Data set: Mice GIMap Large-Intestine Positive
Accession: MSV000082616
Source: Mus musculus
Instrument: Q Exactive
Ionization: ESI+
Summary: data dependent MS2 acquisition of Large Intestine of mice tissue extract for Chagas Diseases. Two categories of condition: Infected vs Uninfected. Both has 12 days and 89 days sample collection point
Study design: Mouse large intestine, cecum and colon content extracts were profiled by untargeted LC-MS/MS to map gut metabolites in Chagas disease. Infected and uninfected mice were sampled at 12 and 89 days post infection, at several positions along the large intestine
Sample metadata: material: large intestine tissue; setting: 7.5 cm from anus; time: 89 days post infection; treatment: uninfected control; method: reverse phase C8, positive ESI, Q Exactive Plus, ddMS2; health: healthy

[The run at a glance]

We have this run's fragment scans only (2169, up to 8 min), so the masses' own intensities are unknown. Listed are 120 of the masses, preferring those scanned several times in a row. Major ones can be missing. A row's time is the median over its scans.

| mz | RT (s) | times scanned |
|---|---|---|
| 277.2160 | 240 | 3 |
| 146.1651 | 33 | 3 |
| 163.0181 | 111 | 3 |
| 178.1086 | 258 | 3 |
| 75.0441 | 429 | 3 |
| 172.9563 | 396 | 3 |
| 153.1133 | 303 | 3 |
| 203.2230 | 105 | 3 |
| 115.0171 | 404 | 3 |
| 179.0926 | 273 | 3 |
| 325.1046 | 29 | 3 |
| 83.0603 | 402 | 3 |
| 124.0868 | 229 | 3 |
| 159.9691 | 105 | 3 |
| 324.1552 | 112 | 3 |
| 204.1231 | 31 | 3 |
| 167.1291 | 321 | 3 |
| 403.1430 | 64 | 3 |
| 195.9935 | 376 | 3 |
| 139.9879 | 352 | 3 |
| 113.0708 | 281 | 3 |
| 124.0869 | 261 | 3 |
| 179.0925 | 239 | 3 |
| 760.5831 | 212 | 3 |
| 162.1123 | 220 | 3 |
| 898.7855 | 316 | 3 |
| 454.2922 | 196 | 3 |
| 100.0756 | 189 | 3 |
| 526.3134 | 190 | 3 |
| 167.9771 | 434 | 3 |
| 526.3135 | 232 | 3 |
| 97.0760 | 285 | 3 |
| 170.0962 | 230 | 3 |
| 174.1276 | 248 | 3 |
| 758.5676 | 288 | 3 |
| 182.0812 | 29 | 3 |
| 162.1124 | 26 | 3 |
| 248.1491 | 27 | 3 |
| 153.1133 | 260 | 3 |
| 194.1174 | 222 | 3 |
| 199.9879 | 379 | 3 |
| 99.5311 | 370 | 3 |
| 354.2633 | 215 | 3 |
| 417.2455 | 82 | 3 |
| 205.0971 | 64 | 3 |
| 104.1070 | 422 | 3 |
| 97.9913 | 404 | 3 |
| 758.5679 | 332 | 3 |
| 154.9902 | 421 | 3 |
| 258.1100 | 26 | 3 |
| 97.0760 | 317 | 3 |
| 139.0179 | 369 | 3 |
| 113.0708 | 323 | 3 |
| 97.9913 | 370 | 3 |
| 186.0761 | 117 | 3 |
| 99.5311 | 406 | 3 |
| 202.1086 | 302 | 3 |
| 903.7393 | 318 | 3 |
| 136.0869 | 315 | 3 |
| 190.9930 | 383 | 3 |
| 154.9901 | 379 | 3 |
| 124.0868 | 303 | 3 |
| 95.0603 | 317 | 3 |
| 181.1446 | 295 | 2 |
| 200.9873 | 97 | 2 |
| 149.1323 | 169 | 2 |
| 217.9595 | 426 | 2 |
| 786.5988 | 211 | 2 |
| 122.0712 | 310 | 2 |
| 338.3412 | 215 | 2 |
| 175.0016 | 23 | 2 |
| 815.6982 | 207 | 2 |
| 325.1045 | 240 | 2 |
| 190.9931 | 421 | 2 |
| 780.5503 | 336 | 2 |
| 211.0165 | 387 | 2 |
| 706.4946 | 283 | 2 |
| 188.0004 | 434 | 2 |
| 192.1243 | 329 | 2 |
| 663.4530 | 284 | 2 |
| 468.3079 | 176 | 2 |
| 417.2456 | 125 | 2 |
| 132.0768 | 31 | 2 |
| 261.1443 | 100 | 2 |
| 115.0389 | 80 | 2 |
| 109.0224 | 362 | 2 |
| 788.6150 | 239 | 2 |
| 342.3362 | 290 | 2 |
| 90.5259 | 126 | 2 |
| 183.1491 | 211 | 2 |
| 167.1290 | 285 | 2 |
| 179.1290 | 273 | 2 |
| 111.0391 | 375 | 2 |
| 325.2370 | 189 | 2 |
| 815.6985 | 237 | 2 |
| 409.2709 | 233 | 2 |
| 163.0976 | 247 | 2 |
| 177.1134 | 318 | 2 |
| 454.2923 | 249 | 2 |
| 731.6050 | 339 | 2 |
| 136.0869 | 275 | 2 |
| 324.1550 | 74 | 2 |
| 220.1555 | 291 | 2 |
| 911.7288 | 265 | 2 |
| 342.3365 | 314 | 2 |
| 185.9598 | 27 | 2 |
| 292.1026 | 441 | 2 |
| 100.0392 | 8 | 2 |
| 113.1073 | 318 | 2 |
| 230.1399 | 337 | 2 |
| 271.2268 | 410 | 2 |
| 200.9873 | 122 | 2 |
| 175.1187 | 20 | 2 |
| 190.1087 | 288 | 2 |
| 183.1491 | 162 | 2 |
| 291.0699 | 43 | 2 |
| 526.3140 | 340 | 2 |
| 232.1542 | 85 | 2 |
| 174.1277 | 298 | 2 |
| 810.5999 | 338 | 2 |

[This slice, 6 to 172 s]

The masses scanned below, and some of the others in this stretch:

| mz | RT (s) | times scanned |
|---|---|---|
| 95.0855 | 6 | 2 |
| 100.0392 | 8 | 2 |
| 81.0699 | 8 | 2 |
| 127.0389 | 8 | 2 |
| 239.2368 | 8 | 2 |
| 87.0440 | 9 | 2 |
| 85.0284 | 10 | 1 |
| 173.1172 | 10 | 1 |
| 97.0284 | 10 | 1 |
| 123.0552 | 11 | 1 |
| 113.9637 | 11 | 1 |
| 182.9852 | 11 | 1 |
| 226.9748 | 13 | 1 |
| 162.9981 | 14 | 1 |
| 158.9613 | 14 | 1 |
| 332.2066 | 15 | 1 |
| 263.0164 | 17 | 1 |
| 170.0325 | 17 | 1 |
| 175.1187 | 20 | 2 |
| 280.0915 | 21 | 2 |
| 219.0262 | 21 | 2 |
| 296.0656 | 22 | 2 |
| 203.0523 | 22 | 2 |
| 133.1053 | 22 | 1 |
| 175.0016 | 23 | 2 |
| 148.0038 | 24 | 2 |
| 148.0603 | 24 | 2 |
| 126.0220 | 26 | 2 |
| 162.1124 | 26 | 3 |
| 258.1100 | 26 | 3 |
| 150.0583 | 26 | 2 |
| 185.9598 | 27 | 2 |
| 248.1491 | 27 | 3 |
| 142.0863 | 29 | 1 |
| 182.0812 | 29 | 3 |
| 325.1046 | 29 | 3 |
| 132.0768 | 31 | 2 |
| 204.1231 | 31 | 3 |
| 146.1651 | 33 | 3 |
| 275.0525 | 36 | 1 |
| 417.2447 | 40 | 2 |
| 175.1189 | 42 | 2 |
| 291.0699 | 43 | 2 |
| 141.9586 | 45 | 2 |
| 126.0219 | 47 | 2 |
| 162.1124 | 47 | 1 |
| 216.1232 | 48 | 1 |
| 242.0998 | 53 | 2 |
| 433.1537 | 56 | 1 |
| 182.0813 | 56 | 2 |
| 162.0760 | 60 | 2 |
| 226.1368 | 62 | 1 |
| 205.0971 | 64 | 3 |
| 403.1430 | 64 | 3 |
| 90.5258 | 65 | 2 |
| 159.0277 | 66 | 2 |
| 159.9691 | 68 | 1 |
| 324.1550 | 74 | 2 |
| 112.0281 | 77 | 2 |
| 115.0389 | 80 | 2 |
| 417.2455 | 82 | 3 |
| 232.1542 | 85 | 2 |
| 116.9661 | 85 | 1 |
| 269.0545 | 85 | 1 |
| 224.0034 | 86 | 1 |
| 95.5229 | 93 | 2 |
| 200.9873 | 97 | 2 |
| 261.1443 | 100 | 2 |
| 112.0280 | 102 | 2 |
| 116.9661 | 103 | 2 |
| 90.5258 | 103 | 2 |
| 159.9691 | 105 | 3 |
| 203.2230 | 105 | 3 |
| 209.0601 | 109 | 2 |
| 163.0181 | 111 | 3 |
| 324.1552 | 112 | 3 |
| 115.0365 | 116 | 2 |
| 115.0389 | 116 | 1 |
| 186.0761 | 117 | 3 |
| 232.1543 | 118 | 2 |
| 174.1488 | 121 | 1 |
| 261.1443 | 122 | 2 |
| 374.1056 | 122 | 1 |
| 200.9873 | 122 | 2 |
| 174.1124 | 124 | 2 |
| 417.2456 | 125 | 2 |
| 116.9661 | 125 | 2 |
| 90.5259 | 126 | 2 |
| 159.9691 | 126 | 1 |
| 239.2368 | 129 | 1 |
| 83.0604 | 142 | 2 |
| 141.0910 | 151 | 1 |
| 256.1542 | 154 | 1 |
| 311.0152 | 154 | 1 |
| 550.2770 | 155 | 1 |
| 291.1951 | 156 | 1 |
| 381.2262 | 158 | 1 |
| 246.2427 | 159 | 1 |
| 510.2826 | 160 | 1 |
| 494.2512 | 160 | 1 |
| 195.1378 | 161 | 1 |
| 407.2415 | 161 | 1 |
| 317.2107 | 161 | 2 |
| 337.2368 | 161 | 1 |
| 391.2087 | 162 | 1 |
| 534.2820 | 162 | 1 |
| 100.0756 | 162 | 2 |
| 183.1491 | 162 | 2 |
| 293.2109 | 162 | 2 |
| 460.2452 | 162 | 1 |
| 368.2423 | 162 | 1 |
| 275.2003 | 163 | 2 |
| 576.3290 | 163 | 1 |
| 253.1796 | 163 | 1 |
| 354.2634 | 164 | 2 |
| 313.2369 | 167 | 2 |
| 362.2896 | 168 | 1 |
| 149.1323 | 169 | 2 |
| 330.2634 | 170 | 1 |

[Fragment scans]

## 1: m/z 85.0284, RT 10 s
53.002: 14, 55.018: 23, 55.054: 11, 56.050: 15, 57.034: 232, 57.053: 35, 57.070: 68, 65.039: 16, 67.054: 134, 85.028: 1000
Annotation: C4H5O2+; most likely C4H4O2 as [M+H]+. No structure assigned.

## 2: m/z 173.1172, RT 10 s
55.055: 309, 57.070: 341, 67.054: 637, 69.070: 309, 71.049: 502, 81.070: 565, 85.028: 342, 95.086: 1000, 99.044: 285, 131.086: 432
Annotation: Low-mass fragments fit 99.044 C5H7O2+, 95.086 C7H11+, 85.028 C4H5O2+, 81.070 C6H9+, 71.049 C4H7O+, 69.070 C5H9+, 67.054 C5H7+, 57.070 C4H9+, 55.055 C4H7+.

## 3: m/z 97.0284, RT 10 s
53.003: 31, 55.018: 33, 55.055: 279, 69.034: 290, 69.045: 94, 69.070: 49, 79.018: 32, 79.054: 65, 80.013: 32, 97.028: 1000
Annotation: Composition C5H5O2+; not identified further. May be an in-source fragment.

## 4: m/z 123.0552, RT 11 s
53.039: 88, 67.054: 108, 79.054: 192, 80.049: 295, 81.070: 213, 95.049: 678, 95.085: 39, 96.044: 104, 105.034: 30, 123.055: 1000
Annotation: Composition C6H7N2O+; not identified further.

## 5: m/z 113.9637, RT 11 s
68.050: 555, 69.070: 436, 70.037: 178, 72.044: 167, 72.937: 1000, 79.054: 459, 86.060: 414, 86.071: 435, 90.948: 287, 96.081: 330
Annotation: Reads as iron adduct ion (FeC2H4NO+).

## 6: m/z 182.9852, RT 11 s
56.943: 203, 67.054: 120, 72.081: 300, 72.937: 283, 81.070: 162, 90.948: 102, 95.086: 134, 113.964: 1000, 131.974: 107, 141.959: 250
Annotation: Likely inorganic or metal-containing ion.

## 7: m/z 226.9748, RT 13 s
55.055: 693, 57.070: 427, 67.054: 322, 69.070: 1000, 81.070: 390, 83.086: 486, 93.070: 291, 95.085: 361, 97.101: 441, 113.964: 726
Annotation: Likely inorganic or metal-containing ion. A better scan would help confirm this.

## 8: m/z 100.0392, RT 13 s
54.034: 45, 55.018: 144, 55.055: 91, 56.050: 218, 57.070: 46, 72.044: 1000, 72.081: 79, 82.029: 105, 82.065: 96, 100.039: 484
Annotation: [M+H]+ of C4H5NO2; best candidate, uncertain: Succinimide, O=C1CCC(=O)N1.
Peak assignments:
100.039: C4H6NO2+ precursor
82.029: C4H4NO+ (H2O lost)
72.044: C3H6NO+ (CO lost)
56.050: C3H6N+ (CO2 lost)
55.018: C3H3O+ (CH3NO lost)
54.034: C3H4N+ (CH2O2 lost)
Ranked candidates for C4H5NO2 [M+H]+:
Succinimide, O=C1CCC(=O)N1 0.56
5-iminooxolan-2-one, N=C1CCC(=O)O1 0.12
other 0.32

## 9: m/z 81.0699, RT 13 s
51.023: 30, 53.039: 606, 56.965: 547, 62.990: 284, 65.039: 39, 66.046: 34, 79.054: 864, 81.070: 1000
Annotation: Composition C6H9+; not identified further. A better scan would help confirm this.

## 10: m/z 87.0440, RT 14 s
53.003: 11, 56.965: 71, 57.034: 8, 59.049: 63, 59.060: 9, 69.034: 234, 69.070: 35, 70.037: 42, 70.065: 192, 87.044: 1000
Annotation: Losses from the precursor: H2O to 69.034, CO to 59.049. Low-mass fragments fit 69.034 C4H5O+, 59.049 C3H7O+.

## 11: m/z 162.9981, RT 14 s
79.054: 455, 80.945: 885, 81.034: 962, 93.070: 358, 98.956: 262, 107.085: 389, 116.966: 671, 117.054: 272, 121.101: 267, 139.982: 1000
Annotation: Likely inorganic or metal-containing ion. A better scan would help confirm this.

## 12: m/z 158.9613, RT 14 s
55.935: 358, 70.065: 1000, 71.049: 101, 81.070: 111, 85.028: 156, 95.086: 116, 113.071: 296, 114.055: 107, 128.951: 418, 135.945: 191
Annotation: Likely salt cluster ion. A better scan would help confirm this.

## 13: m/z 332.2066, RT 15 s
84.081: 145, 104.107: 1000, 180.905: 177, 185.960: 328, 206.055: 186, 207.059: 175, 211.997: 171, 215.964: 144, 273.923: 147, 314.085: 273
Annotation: Tentative composition C16H30NO6+. This spectrum alone may not be enough to confirm it. Much of the strong signal is not assigned to this ion.

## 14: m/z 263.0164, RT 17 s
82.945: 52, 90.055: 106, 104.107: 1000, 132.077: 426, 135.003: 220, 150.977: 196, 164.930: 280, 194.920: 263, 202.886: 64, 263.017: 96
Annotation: No confident match or formula.

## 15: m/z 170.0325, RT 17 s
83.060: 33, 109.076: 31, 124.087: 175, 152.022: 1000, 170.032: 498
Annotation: [M+K]+ of C4H9N3O2, probably Creatine, CN(CC(=O)O)C(=N)N. Likely class: Carboxylic acids and derivatives. Another ion of the same compound would help confirm this.
Peak assignments:
170.032: C4H9KN3O2+ precursor
152.022: C4H7KN3O+ (H2O lost)

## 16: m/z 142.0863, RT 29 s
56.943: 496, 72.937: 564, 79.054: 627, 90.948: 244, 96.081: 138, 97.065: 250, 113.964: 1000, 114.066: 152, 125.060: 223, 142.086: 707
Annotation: Composition C7H12NO2+; not identified further.

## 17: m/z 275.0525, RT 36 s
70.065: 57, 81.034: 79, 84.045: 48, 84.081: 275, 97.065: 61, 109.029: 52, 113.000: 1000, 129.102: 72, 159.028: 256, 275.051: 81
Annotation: Losses from the precursor: C6H10O5 to 113.000. Low-mass fragments fit 109.029 C6H5O2+, 97.065 C6H9O+, 84.081 C5H10N+, 81.034 C5H5O+, 70.065 C4H8N+.

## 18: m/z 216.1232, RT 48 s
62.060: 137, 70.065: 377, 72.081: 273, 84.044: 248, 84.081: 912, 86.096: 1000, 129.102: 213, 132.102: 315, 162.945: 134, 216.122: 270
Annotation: C10H18NO4+; most likely C10H17NO4 as [M+H]+. No structure assigned.
Peak assignments:
216.122: C10H18NO4+ precursor
132.102: C6H14NO2+ (C4H4O2 lost)
86.096: C5H12N+
84.081: C5H10N+
84.044: C4H6NO+
72.081: C4H10N+
70.065: C4H8N+
62.060: C2H8NO+

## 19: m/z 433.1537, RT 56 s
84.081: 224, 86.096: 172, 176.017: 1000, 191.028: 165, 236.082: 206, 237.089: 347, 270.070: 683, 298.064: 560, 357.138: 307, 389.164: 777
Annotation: Losses from the precursor: CO2 to 389.164. Ranked ion formulas (unconfirmed): C20H25N4O5S+, score 0.77. If right, neutral C20H24N4O5S, [M+H]+. Under C20H25N4O5S+: peaks explained: 389.164 C19H25N4O3S+, 357.138 C18H21N4O2S+, 298.064 C15H12N3O2S+, 270.070 C14H12N3OS+, 236.082 C14H10N3O+, 191.028 C9H7N2OS+, 176.017 C9H6NOS+, 86.096 C5H12N+, 84.081 C5H10N+.

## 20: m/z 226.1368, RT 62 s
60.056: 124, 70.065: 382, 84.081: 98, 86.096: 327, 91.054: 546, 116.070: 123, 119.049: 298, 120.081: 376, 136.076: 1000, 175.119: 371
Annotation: Low-mass fragments fit 120.081 C8H10N+, 91.054 C7H7+, 86.096 C5H12N+, 84.081 C5H10N+, 70.065 C4H8N+.

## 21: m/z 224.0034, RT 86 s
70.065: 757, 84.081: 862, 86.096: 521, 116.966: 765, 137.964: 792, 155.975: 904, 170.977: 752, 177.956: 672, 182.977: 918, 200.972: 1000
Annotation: Likely inorganic or metal-containing ion.

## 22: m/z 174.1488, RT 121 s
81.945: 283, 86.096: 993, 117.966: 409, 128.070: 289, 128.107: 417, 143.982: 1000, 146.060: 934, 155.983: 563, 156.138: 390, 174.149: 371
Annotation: Composition C9H20NO2+; not identified further. Much of the strong signal is not assigned to this ion.

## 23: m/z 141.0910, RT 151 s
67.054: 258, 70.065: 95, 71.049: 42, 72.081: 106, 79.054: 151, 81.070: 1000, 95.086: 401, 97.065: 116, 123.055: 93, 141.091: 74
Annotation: Composition C8H13O2+; not identified further.
Peak assignments:
141.091: C8H13O2+ precursor
97.065: C6H9O+ (C2H4O lost)
95.086: C7H11+ (CH2O2 lost)
81.070: C6H9+ (C2H4O2 lost)
79.054: C6H7+ (C2H6O2 lost)
71.049: C4H7O+ (C4H6O lost)
67.054: C5H7+ (C3H6O2 lost)

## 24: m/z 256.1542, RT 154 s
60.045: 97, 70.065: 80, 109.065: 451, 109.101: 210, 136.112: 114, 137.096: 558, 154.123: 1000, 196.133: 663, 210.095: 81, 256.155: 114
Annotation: Composition C13H22NO4+; not identified further.
Peak assignments:
256.155: C13H22NO4+ precursor
196.133: C11H18NO2+ (C2H4O2 lost)
154.123: C9H16NO+
137.096: C9H13O+
136.112: C9H14N+
109.101: C8H13+
109.065: C7H9O+
70.065: C4H8N+
60.045: C2H6NO+

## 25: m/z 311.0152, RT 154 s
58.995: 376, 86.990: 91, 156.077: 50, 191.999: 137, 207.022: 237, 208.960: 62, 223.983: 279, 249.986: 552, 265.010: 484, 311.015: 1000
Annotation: C12H11N2O4S2+; most likely C12H10N2O4S2 as [M+H]+. No structure assigned. Likely class: Carboxylic acids and derivatives.
Peak assignments:
311.015: C12H11N2O4S2+ precursor
265.010: C11H9N2O2S2+ (CH2O2 lost)
249.986: C10H6N2O2S2+•
223.983: C9H6NO2S2+ (C3H5NO2 lost)
207.022: C9H7N2O2S+
86.990: C3H3OS+
58.995: C2H3S+
Ranked candidates for C12H10N2O4S2 [M+H]+:
COc1ccc2nc(C3=NC(C(=O)O)CS3)sc2c1O (in silico) 0.11
COc1cc2sc(C3=NC(C(=O)O)CS3)nc2cc1O (in silico) 0.03
other 0.86

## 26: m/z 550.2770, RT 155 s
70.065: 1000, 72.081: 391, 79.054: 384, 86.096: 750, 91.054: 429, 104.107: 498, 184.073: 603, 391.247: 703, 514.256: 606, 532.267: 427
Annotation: Losses from the precursor: H2O to 532.267, 2 H2O to 514.256. Ranked ion formulas (unconfirmed): C25H45NO10P+, score 0.66; C30H41NNaO7+, score 0.27. If right, neutral C25H44NO10P, [M+H]+. Under C25H45NO10P+: assigned product ions: 532.267 C25H43NO9P+, 514.256 C25H41NO8P+, 391.247 C23H35O5+, 184.073 C5H15NO4P+, 104.107 C5H14NO+, 91.054 C7H7+, 86.096 C5H12N+, 79.054 C6H7+, 72.081 C4H10N+, 70.065 C4H8N+.

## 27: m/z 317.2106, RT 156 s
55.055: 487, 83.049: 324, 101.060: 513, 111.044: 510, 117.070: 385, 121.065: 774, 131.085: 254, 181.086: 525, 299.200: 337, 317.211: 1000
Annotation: Composition C20H29O3+; not identified further.
Peak assignments:
317.211: C20H29O3+ precursor
299.200: C20H27O2+ (H2O lost)
181.086: C10H13O3+
131.085: C10H11+
121.065: C8H9O+
117.070: C9H9+
111.044: C6H7O2+
101.060: C5H9O2+
83.049: C5H7O+
55.055: C4H7+

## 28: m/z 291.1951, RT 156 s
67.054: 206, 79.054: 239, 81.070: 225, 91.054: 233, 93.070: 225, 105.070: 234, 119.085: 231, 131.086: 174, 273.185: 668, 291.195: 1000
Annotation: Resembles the [M+H-H2O]+ spectrum of Prostaglandin A1 (CCCCCC(O)C=CC1C=CC(=O)C1CCCCCCC(=O)O, m/z 319.2268); the precursor differs by -C2H4. (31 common, 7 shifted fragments) Ion formula C18H27O3+. Treat the relationship as a lead only.
Peak assignments:
291.195: C18H27O3+ precursor
273.185: C18H25O2+ (H2O lost)
131.086: C10H11+
119.085: C9H11+
105.070: C8H9+
93.070: C7H9+
91.054: C7H7+
81.070: C6H9+
79.054: C6H7+
67.054: C5H7+

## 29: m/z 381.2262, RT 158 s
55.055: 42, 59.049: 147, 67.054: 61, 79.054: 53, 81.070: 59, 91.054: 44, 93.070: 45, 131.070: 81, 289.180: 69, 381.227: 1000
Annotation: The ion is best explained as C21H33O6+.
Peak assignments:
381.227: C21H33O6+ precursor
289.180: C18H25O3+ (C3H8O3 lost)
131.070: C6H11O3+
93.070: C7H9+
91.054: C7H7+
81.070: C6H9+
79.054: C6H7+
67.054: C5H7+
59.049: C3H7O+
55.055: C4H7+

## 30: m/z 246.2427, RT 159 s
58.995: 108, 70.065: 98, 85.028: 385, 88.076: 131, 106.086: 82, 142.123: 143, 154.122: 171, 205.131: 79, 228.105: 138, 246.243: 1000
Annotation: Composition C14H32NO2+; not identified further.

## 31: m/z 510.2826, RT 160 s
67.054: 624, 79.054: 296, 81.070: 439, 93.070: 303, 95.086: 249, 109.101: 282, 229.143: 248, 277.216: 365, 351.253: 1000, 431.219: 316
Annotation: Ranked ion formulas (unconfirmed): C23H45NO9P+, score 0.78; C28H41NNaO6+, score 0.19. If right, neutral C23H44NO9P, [M+H]+. Under C23H45NO9P+: peaks explained: 431.219 C21H36O7P+, 351.253 C21H35O4+, 277.216 C18H29O2+, 229.143 C12H21O4+, 109.101 C8H13+, 95.086 C7H11+, 93.070 C7H9+, 81.070 C6H9+, 79.054 C6H7+, 67.054 C5H7+.

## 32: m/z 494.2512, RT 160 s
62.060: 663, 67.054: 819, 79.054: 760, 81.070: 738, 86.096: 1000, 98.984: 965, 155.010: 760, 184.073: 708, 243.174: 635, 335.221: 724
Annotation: Low-mass fragments fit 86.096 C5H12N+, 81.070 C6H9+, 79.054 C6H7+, 67.054 C5H7+, 62.060 C2H8NO+. Ranked ion formulas (unconfirmed): C22H41NO9P+, score 0.47.

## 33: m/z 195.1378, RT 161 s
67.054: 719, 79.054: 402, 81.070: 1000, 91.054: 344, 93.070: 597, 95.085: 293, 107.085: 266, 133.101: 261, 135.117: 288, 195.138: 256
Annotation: Composition C12H19O2+; not identified further.
Peak assignments:
195.138: C12H19O2+ precursor
135.117: C10H15+ (C2H4O2 lost)
133.101: C10H13+ (C2H6O2 lost)
107.085: C8H11+ (C4H8O2 lost)
95.085: C7H11+
93.070: C7H9+
91.054: C7H7+
81.070: C6H9+
79.054: C6H7+
67.054: C5H7+

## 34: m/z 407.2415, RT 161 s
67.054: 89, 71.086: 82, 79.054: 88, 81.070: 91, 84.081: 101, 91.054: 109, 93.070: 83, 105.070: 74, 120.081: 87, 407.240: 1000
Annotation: Low-mass fragments fit 120.081 C8H10N+, 105.070 C8H9+, 93.070 C7H9+, 91.054 C7H7+, 84.081 C5H10N+, 81.070 C6H9+, 79.054 C6H7+, 71.086 C5H11+, 67.054 C5H7+. Ranked ion formulas (unconfirmed): C22H32N4NaO2+, score 0.10.

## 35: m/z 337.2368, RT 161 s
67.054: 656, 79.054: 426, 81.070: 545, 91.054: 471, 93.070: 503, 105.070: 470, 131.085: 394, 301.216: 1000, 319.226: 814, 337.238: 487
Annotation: Composition C20H33O4+; not identified further.
Peak assignments:
337.238: C20H33O4+ precursor
319.226: C20H31O3+ (H2O lost)
301.216: C20H29O2+ (2 H2O lost)
131.085: C10H11+
105.070: C8H9+
93.070: C7H9+
91.054: C7H7+
81.070: C6H9+
79.054: C6H7+
67.054: C5H7+

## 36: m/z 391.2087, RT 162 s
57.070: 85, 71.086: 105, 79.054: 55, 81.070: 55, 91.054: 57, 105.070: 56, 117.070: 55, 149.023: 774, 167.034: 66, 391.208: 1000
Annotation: Tentative composition C20H32NaO6+.
Peak assignments:
391.208: C20H32NaO6+ precursor
167.034: C8H7O4+
149.023: C8H5O3+
117.070: C9H9+
105.070: C8H9+
91.054: C7H7+
81.070: C6H9+
79.054: C6H7+
71.086: C5H11+
57.070: C4H9+

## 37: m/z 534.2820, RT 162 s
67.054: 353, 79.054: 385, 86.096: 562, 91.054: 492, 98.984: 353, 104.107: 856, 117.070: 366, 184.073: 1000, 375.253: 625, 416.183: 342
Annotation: Ranked ion formulas (unconfirmed): C25H45NO9P+, score 0.86; C30H41NNaO6+, score 0.10. If right, neutral C25H44NO9P, [M+H]+. Under C25H45NO9P+: fragments: 416.183 C19H31NO7P+, 375.253 C23H35O4+, 184.073 C5H15NO4P+, 117.070 C9H9+, 104.107 C5H14NO+, 98.984 H4O4P+, 91.054 C7H7+, 86.096 C5H12N+, 79.054 C6H7+, 67.054 C5H7+.

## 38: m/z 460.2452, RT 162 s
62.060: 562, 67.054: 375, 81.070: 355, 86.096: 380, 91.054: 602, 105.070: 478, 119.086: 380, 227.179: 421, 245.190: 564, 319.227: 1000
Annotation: Lipid: LPE 17:4 (C22H38NO7P, [M+H]+).
Peak assignments:
319.227: C20H31O3+
245.190: C17H25O+
227.179: C17H23+
119.086: C9H11+
105.070: C8H9+
91.054: C7H7+
81.070: C6H9+
67.054: C5H7+
62.060: C2H8NO+

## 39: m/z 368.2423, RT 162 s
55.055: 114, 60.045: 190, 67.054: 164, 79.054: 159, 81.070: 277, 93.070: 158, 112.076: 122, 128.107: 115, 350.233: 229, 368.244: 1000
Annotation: Tentative composition C20H34NO5+.
Peak assignments:
368.244: C20H34NO5+ precursor
350.233: C20H32NO4+ (H2O lost)
128.107: C7H14NO+
112.076: C6H10NO+
93.070: C7H9+
81.070: C6H9+
79.054: C6H7+
67.054: C5H7+
60.045: C2H6NO+
55.055: C4H7+

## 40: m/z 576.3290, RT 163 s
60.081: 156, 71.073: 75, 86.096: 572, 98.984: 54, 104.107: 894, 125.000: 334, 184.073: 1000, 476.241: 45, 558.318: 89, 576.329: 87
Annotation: C28H51NO9P+; most likely C28H50NO9P as [M+H]+. No structure assigned. Likely class: Glycerophospholipids.
Peak assignments:
576.329: C28H51NO9P+ precursor
558.318: C28H49NO8P+ (H2O lost)
476.241: C22H39NO8P+
184.073: C5H15NO4P+
125.000: C2H6O4P+
104.107: C5H14NO+
98.984: H4O4P+
86.096: C5H12N+
60.081: C3H10N+

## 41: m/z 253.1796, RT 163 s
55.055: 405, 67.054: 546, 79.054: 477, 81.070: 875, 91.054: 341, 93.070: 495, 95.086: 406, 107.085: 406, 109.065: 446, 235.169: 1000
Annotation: Composition C15H25O3+; not identified further.
Peak assignments:
235.169: C15H23O2+ (H2O lost)
109.065: C7H9O+
107.085: C8H11+
95.086: C7H11+
93.070: C7H9+
91.054: C7H7+
81.070: C6H9+
79.054: C6H7+
67.054: C5H7+
55.055: C4H7+

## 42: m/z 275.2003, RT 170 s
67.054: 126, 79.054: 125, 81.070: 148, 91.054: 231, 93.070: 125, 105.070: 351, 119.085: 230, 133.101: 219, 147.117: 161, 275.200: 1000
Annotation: Composition C18H27O2+; not identified further. Likely class: Fatty Acyls.
Peak assignments:
275.200: C18H27O2+ precursor
147.117: C11H15+
133.101: C10H13+
119.085: C9H11+
105.070: C8H9+
93.070: C7H9+
91.054: C7H7+
81.070: C6H9+
79.054: C6H7+
67.054: C5H7+

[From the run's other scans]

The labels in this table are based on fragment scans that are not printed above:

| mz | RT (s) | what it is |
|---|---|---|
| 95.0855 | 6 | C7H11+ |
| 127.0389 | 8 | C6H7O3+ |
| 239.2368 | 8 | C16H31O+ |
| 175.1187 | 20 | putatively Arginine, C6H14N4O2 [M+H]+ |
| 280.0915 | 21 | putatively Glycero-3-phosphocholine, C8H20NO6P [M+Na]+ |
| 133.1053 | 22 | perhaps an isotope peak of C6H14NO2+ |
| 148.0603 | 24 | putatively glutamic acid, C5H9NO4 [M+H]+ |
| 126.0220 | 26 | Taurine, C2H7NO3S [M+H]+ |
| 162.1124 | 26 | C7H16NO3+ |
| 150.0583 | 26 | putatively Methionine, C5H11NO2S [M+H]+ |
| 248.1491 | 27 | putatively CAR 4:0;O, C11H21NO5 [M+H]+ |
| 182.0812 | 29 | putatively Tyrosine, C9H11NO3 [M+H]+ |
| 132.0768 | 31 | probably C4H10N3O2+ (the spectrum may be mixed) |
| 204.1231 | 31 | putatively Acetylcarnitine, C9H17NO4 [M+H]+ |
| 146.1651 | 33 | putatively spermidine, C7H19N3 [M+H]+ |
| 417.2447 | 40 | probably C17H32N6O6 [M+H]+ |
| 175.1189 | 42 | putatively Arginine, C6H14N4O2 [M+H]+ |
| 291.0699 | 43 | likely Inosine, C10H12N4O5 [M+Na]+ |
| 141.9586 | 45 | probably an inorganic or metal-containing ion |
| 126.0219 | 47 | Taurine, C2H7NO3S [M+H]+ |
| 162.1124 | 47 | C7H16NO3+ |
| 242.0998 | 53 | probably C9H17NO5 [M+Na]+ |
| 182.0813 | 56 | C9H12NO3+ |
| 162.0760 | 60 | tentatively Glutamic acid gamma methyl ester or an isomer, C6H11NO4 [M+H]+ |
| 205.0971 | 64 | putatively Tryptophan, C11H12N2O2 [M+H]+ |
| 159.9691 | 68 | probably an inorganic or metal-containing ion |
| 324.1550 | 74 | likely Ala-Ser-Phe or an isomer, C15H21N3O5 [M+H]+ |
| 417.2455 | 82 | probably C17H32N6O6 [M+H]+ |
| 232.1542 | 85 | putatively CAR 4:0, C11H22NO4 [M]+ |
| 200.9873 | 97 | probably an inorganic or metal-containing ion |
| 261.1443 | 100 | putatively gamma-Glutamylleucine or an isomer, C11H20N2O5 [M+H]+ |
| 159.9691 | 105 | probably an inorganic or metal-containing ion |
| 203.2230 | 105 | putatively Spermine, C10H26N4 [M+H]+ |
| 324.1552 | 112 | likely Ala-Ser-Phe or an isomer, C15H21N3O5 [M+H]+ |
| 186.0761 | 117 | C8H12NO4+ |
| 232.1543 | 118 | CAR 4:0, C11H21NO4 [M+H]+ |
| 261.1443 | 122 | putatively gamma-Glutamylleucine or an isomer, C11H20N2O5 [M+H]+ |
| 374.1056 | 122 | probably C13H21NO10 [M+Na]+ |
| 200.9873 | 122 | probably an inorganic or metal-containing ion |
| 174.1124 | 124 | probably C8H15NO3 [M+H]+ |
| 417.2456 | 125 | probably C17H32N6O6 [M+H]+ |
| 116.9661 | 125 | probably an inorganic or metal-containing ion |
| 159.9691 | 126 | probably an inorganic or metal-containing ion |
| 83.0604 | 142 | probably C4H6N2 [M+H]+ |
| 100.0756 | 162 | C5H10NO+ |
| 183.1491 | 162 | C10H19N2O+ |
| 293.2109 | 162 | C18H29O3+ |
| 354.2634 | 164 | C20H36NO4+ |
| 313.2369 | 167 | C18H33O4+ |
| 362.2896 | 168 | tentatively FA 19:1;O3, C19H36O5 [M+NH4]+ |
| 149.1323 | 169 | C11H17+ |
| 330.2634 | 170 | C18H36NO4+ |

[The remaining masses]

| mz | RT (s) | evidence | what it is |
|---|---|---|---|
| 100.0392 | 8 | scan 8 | tentatively Succinimide, C4H5NO2 [M+H]+ |
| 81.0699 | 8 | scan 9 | probably C6H9+ |
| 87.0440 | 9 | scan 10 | not assigned |
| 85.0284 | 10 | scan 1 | probably C4H4O2 [M+H]+ |
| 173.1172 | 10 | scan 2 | not assigned |
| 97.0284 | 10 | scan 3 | probably C5H5O2+ |
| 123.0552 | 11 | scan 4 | probably C6H7N2O+ |
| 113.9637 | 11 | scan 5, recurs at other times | probably an iron adduct ion (perhaps background, or a peak's tail) |
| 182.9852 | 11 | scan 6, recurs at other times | probably an inorganic or metal-containing ion (perhaps background, or a peak's tail) |
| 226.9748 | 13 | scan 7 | probably an inorganic or metal-containing ion |
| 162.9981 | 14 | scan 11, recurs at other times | probably an inorganic or metal-containing ion (perhaps background, or a peak's tail) |
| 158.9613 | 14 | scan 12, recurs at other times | probably a salt cluster ion (perhaps background, or a peak's tail) |
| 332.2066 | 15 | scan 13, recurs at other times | tentatively C16H30NO6+ (the spectrum may be mixed) (perhaps background, or a peak's tail) |
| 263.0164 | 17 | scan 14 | not assigned |
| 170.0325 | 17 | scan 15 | likely Creatine, C4H9N3O2 [M+K]+ |
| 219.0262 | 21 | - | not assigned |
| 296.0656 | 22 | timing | probably [M+K]+ of the molecule that gives 280.0915 (putatively Glycero-3-phosphocholine) |
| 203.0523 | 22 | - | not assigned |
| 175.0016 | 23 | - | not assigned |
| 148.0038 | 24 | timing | probably [M+Na]+ of the molecule that gives 126.0220 (Taurine) |
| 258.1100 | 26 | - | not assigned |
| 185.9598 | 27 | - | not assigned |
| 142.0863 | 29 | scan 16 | probably C7H12NO2+ |
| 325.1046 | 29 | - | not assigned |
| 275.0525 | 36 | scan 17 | not assigned |
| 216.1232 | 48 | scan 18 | probably C10H17NO4 [M+H]+ |
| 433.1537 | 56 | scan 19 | not assigned |
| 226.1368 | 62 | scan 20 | not assigned |
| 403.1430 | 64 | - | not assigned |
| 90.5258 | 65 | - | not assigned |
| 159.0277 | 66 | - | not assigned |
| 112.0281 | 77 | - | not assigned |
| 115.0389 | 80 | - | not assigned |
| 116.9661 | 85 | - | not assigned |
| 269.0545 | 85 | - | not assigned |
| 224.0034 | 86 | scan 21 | probably an inorganic or metal-containing ion |
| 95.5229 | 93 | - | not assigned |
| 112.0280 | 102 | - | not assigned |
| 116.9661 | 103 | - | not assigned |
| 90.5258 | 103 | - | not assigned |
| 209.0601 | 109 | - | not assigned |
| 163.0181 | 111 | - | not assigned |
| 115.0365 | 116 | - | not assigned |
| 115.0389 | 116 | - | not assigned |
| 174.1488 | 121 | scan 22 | probably C9H20NO2+ (the spectrum may be mixed) |
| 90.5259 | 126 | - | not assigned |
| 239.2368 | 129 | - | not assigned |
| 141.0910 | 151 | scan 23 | C8H13O2+ |
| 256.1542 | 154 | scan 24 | C13H22NO4+ |
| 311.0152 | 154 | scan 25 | probably C12H10N2O4S2 [M+H]+ |
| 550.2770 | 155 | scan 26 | not assigned |
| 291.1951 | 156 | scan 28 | C18H27O3+ |
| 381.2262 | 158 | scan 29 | C21H33O6+ |
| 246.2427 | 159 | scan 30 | probably C14H32NO2+ |
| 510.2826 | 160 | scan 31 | not assigned |
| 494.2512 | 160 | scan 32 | not assigned |
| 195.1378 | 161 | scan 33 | C12H19O2+ |
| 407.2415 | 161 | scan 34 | not assigned |
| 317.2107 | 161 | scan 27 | C20H29O3+ |
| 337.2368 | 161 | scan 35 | C20H33O4+ |
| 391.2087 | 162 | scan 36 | tentatively C20H32NaO6+ |
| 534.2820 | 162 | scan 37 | not assigned |
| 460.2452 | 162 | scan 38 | LPE 17:4, C22H38NO7P [M+H]+ |
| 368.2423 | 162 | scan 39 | tentatively C20H34NO5+ |
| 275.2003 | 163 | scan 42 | C18H27O2+ |
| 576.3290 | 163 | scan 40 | probably C28H50NO9P [M+H]+ |
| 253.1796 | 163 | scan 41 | C15H25O3+ |

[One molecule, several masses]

- At 21 s, 2 masses probably come from one molecule, putatively Glycero-3-phosphocholine (C8H20NO6P): 280.0915 [M+Na]+ and 296.0656 [M+K]+.
- At 26 s, 2 masses probably come from one molecule, Taurine (C2H7NO3S): 126.0220 [M+H]+ and 148.0038 [M+Na]+.